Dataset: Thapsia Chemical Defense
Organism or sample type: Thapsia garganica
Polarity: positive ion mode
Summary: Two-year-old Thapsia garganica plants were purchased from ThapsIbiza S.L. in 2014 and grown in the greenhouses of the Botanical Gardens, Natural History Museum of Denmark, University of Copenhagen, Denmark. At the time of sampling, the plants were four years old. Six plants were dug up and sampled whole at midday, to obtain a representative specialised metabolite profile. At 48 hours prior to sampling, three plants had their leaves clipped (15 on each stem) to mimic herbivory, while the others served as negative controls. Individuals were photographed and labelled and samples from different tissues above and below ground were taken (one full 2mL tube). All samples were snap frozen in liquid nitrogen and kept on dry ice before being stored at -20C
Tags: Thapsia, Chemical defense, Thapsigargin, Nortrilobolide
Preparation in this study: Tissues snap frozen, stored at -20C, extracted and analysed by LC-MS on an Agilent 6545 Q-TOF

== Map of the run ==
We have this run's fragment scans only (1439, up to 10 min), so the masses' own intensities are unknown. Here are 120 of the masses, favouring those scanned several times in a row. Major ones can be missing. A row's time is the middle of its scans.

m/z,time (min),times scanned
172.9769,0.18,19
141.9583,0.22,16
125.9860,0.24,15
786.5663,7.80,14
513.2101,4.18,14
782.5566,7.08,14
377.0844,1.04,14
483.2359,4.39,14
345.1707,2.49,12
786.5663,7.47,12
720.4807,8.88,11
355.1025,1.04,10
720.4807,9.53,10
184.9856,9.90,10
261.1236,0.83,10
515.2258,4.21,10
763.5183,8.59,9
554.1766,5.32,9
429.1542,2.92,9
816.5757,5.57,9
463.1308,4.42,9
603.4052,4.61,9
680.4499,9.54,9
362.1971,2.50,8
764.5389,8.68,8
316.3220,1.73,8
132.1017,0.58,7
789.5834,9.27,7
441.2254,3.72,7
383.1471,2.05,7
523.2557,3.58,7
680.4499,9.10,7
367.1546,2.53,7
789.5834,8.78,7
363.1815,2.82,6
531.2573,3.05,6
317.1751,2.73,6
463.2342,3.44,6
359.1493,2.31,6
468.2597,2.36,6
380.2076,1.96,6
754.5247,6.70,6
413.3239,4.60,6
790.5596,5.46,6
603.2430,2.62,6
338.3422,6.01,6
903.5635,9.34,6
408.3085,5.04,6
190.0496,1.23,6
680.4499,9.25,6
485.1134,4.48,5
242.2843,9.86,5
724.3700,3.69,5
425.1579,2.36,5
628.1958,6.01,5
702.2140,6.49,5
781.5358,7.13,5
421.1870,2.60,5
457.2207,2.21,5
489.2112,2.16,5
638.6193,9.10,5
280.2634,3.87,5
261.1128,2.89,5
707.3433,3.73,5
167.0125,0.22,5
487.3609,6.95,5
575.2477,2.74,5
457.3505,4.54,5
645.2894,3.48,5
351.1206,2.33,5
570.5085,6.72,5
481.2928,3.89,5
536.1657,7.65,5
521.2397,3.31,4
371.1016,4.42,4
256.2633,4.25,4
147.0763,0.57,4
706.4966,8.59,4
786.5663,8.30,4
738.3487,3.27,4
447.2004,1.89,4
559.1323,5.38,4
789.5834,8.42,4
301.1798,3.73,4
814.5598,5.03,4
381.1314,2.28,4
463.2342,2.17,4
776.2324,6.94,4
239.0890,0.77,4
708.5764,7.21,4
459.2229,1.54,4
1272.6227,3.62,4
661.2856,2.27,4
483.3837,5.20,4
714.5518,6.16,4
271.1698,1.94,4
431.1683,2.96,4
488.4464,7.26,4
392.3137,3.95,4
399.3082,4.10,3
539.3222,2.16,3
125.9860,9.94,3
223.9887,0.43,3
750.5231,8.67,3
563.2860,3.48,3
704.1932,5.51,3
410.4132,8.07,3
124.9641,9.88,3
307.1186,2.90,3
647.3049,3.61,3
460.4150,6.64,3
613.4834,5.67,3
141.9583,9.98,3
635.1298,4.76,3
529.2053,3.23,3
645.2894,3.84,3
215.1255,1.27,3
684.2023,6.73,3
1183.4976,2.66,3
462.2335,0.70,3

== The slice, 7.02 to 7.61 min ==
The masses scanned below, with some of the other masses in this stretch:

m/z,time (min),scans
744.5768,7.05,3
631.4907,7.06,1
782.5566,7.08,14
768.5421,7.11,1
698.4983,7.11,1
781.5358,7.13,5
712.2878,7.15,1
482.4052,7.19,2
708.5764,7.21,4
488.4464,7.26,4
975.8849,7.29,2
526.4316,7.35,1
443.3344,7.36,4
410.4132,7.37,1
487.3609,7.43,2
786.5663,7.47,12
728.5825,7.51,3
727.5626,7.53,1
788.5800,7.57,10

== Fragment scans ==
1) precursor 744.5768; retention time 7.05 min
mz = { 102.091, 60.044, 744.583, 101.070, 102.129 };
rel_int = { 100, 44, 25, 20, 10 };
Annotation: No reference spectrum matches. No confident formula. By mass alone: 101.070 C4H9N2O+, 60.044 C2H6NO+.

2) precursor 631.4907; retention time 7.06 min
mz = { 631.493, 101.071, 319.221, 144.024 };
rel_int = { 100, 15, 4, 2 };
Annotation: Tentative composition C37H68NaO6+. This scan alone may not settle the call.

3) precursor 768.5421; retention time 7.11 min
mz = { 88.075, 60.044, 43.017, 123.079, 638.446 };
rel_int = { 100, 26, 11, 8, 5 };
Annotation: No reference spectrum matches. No confident formula. By mass alone: 88.075 C4H10NO+, 60.044 C2H6NO+, 43.017 C2H3O+.

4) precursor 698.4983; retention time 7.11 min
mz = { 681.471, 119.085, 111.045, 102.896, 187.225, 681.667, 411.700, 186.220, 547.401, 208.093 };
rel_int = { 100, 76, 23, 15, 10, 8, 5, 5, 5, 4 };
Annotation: Tentative composition C42H68NO7+. This scan alone may not settle the call. Estimated probability 0.71.
Candidates for C42H64O7 [M+NH4]+, with the chance of each: CCCCCCCCCCCCCCCCCC(=O)OCC(O)C1OC(c2ccc(C)c(C)c2)OC2COC(c3ccc(C)c(C)c3)OC21: 0.21; none of these: 0.79
Fragment ions: 119.085 = C9H11+; 681.471 = C42H65O7+ (NH3 lost)

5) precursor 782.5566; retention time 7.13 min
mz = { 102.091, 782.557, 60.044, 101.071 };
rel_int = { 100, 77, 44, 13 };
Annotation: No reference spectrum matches. No confident formula. By mass alone: 101.071 C4H9N2O+, 60.044 C2H6NO+.

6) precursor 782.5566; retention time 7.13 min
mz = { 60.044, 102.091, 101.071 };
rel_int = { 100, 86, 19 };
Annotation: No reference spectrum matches. No confident formula. By mass alone: 102.091 C5H12NO+, 101.071 C4H9N2O+, 60.044 C2H6NO+.

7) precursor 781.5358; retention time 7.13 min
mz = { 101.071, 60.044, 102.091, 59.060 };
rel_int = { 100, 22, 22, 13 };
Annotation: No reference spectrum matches. No confident formula. By mass alone: 102.091 C5H12NO+, 101.071 C4H9N2O+, 60.044 C2H6NO+, 59.060 C2H7N2+.

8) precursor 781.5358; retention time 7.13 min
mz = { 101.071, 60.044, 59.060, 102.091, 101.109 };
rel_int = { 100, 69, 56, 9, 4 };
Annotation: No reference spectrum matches. No confident formula. By mass alone: 102.091 C5H12NO+, 101.071 C4H9N2O+, 60.044 C2H6NO+, 59.060 C2H7N2+.

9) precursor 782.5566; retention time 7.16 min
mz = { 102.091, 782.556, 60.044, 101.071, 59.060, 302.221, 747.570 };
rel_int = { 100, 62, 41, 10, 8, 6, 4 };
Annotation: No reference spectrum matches. No confident formula. By mass alone: 101.071 C4H9N2O+, 60.044 C2H6NO+, 59.060 C2H7N2+.

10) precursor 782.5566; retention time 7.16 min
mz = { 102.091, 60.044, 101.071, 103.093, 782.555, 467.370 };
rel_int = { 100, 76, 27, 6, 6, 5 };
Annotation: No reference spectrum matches. No confident formula. By mass alone: 102.091 C5H12NO+, 101.071 C4H9N2O+, 60.044 C2H6NO+.

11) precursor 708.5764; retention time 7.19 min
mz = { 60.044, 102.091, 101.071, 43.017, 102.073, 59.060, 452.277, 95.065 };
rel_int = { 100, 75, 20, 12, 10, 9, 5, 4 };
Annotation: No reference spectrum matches. No confident formula. By mass alone: 102.091 C5H12NO+, 101.071 C4H9N2O+, 60.044 C2H6NO+, 59.060 C2H7N2+, 43.017 C2H3O+.

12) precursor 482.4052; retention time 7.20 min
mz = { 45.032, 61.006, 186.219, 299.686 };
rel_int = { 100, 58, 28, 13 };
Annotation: Tentative composition C25H56NO7+. This scan alone may not settle the call.

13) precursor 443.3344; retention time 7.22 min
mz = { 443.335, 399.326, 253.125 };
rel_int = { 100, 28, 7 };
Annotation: Tentative composition C23H48NaO6+. This scan alone may not settle the call.

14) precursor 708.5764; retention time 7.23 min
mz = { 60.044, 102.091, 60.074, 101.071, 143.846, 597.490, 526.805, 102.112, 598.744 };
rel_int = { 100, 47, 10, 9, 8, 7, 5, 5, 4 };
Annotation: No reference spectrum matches. No confident formula. By mass alone: 101.071 C4H9N2O+, 60.044 C2H6NO+.

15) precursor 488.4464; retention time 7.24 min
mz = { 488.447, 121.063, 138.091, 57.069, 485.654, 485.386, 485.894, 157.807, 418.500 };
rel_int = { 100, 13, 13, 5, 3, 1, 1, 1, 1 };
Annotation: Ion formula C32H58NO2+; adduct and structure open. Estimated probability 0.98. Class: Phenols. This scan alone may not settle the call.
Fragment ions: 57.069 = C4H9+; 138.091 = C8H12NO+; 488.447 = precursor

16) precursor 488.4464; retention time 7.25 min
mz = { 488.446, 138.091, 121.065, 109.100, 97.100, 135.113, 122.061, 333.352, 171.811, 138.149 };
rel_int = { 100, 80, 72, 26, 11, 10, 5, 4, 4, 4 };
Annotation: Tentatively N-Tetracosanoyltyramine, CCCCCCCCCCCCCCCCCCCCCCCC(=O)NCCc1ccc(O)cc1 or a related isomer (C32H57NO2, [M+H]+). Estimated probability 0.65. Class: Phenols.
Fragment ions: 97.100 = C7H13+; 109.100 = C8H13+; 121.065 = C8H9O+; 138.091 = C8H12NO+; 333.352 = C24H45+; 488.446 = precursor

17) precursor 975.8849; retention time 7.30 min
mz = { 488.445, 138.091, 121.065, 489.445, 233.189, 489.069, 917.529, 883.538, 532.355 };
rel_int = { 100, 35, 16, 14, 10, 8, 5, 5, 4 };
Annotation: Elutes with scan 16, and the two masses fit one molecule, C32H57NO2, as [M+H]+ there and [2M+H]+ here. So this ion is probably C64H115N2O4+.
Fragment ions: 121.065 = C8H9O+; 138.091 = C8H12NO+; 233.189 = C16H25O+; 488.445 = C32H58NO2+; 489.445 = C36H57+

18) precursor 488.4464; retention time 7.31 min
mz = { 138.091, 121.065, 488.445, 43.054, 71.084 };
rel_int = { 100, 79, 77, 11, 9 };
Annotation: Tentatively N-Tetracosanoyltyramine, CCCCCCCCCCCCCCCCCCCCCCCC(=O)NCCc1ccc(O)cc1 or a related isomer (C32H57NO2, [M+H]+). Estimated probability 0.66.
Fragment ions: 43.054 = C3H7+; 121.065 = C8H9O+; 138.091 = C8H12NO+; 488.445 = precursor

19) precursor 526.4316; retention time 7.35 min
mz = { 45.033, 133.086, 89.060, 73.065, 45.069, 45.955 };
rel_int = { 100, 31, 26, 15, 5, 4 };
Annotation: Likely formula C27H56O8 ([M+NH4]+, ion C27H60NO8+). Estimated probability 0.70. Class: Organooxygen compounds.
Candidates for C27H56O8 [M+NH4]+, with the chance of each: CCCCCCCCCCCCCOCCOCCOCCOCCOCCOCCOCCO: 0.21; none of these: 0.79
Fragment ions: 45.033 = C2H5O+; 45.069 = C3H9+; 73.065 = C4H9O+

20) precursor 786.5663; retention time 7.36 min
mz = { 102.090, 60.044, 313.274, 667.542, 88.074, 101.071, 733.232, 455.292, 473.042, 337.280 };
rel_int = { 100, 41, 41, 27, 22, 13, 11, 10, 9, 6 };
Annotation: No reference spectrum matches. No confident formula. By mass alone: 101.071 C4H9N2O+, 60.044 C2H6NO+.

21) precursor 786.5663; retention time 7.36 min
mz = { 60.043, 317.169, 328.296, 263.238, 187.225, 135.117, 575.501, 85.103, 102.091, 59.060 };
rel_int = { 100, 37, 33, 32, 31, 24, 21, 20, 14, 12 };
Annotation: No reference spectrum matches. No confident formula. By mass alone: 135.117 C10H15+, 102.091 C5H12NO+, 60.043 C2H6NO+, 59.060 C2H7N2+.

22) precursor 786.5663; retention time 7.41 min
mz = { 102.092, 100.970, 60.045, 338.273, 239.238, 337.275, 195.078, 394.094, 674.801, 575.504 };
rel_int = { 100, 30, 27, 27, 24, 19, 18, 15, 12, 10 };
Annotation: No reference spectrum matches. No confident formula. By mass alone: 102.092 C5H12NO+, 60.045 C2H6NO+.

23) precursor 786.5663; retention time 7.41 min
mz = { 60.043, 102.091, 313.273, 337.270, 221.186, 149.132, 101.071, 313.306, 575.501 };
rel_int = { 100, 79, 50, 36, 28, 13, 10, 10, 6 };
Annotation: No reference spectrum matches. No confident formula. By mass alone: 149.132 C11H17+, 101.071 C4H9N2O+, 60.043 C2H6NO+.

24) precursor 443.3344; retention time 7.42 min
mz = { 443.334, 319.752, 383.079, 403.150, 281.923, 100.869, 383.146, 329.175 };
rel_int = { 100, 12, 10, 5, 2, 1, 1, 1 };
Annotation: Tentative composition C23H48NaO6+. This scan alone may not settle the call.

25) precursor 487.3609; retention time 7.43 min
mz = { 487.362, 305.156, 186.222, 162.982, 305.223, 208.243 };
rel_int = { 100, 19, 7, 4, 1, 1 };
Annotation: Tentative composition C25H52NaO7+. This scan alone may not settle the call. Estimated probability 0.70.
Candidates for C25H52O7 [M+Na]+, with the chance of each: CCCCCCCCCCCCCOCCOCCOCCOCCOCCOCCO: 0.30; none of these: 0.70
Fragment ions: 305.156 = C12H26NaO7+; 487.362 = precursor

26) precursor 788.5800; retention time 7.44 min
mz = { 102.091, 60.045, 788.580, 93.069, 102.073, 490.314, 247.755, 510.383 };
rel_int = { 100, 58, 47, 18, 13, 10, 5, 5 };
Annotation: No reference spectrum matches. No confident formula. By mass alone: 102.091 C5H12NO+, 93.069 C7H9+, 60.045 C2H6NO+.

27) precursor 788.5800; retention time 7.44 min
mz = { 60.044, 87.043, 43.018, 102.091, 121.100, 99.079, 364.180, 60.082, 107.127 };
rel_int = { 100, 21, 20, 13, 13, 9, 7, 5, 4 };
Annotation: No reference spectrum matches. No confident formula. By mass alone: 102.091 C5H12NO+, 60.044 C2H6NO+, 43.018 C2H3O+.

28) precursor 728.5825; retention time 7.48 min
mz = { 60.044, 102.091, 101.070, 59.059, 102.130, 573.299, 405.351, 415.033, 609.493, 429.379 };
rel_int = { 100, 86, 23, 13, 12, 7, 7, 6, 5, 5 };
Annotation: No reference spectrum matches. No confident formula. By mass alone: 60.044 C2H6NO+, 59.059 C2H7N2+.

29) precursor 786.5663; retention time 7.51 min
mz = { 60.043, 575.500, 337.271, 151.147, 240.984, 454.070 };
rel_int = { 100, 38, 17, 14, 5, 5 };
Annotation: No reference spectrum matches. No confident formula. By mass alone: 151.147 C11H19+, 60.043 C2H6NO+.

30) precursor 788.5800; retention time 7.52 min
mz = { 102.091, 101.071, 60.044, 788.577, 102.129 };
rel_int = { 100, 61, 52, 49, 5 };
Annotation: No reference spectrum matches. No confident formula. By mass alone: 101.071 C4H9N2O+, 60.044 C2H6NO+.

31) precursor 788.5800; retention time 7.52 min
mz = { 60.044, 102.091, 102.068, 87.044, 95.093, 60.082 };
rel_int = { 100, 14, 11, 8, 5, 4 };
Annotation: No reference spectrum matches. No confident formula. By mass alone: 87.044 C4H7O2+, 60.044 C2H6NO+.

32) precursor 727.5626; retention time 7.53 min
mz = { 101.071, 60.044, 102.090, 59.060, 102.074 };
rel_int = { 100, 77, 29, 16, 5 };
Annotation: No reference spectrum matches. No confident formula. By mass alone: 101.071 C4H9N2O+, 60.044 C2H6NO+, 59.060 C2H7N2+.

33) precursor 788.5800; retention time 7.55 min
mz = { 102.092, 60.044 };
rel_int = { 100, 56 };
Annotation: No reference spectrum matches. No confident formula. By mass alone: 102.092 C5H12NO+, 60.044 C2H6NO+.

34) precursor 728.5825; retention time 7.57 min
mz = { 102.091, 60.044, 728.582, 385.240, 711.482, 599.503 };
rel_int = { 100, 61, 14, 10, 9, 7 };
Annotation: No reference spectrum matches. Ranked ion formulas (unconfirmed): C45H78NO6+, score 0.67. By mass alone: 60.044 C2H6NO+.

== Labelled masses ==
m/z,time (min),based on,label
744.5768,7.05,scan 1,no label
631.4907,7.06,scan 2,tentatively C37H68NaO6+
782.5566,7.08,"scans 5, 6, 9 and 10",no label
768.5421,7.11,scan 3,no label
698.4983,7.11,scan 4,tentatively C42H68NO7+
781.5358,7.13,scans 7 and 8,no label
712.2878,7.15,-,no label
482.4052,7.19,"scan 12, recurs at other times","tentatively C25H56NO7+ (perhaps background, or a peak's tail)"
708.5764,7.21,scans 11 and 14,no label
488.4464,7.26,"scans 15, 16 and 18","tentatively N-Tetracosanoyltyramine or an isomer, C32H57NO2 [M+H]+"
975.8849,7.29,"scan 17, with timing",probably [2M+H]+ of the molecule that gives 488.4464 (tentatively N-Tetracosanoyltyramine or an isomer)
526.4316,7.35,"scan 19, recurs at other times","probably C27H56O8 [M+NH4]+ (perhaps background, or a peak's tail)"
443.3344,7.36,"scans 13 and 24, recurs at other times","tentatively C23H48NaO6+ (perhaps background, or a peak's tail)"
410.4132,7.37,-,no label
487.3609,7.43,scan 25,tentatively C25H52NaO7+
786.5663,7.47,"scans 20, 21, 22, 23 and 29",no label
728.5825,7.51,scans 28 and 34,no label
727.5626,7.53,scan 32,no label
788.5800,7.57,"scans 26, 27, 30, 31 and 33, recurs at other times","no label (perhaps background, or a peak's tail)"

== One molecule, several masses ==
- At 7.26 min, 2 masses probably come from one molecule, tentatively N-Tetracosanoyltyramine or an isomer (C32H57NO2): 488.4464 [M+H]+ and 975.8849 [2M+H]+.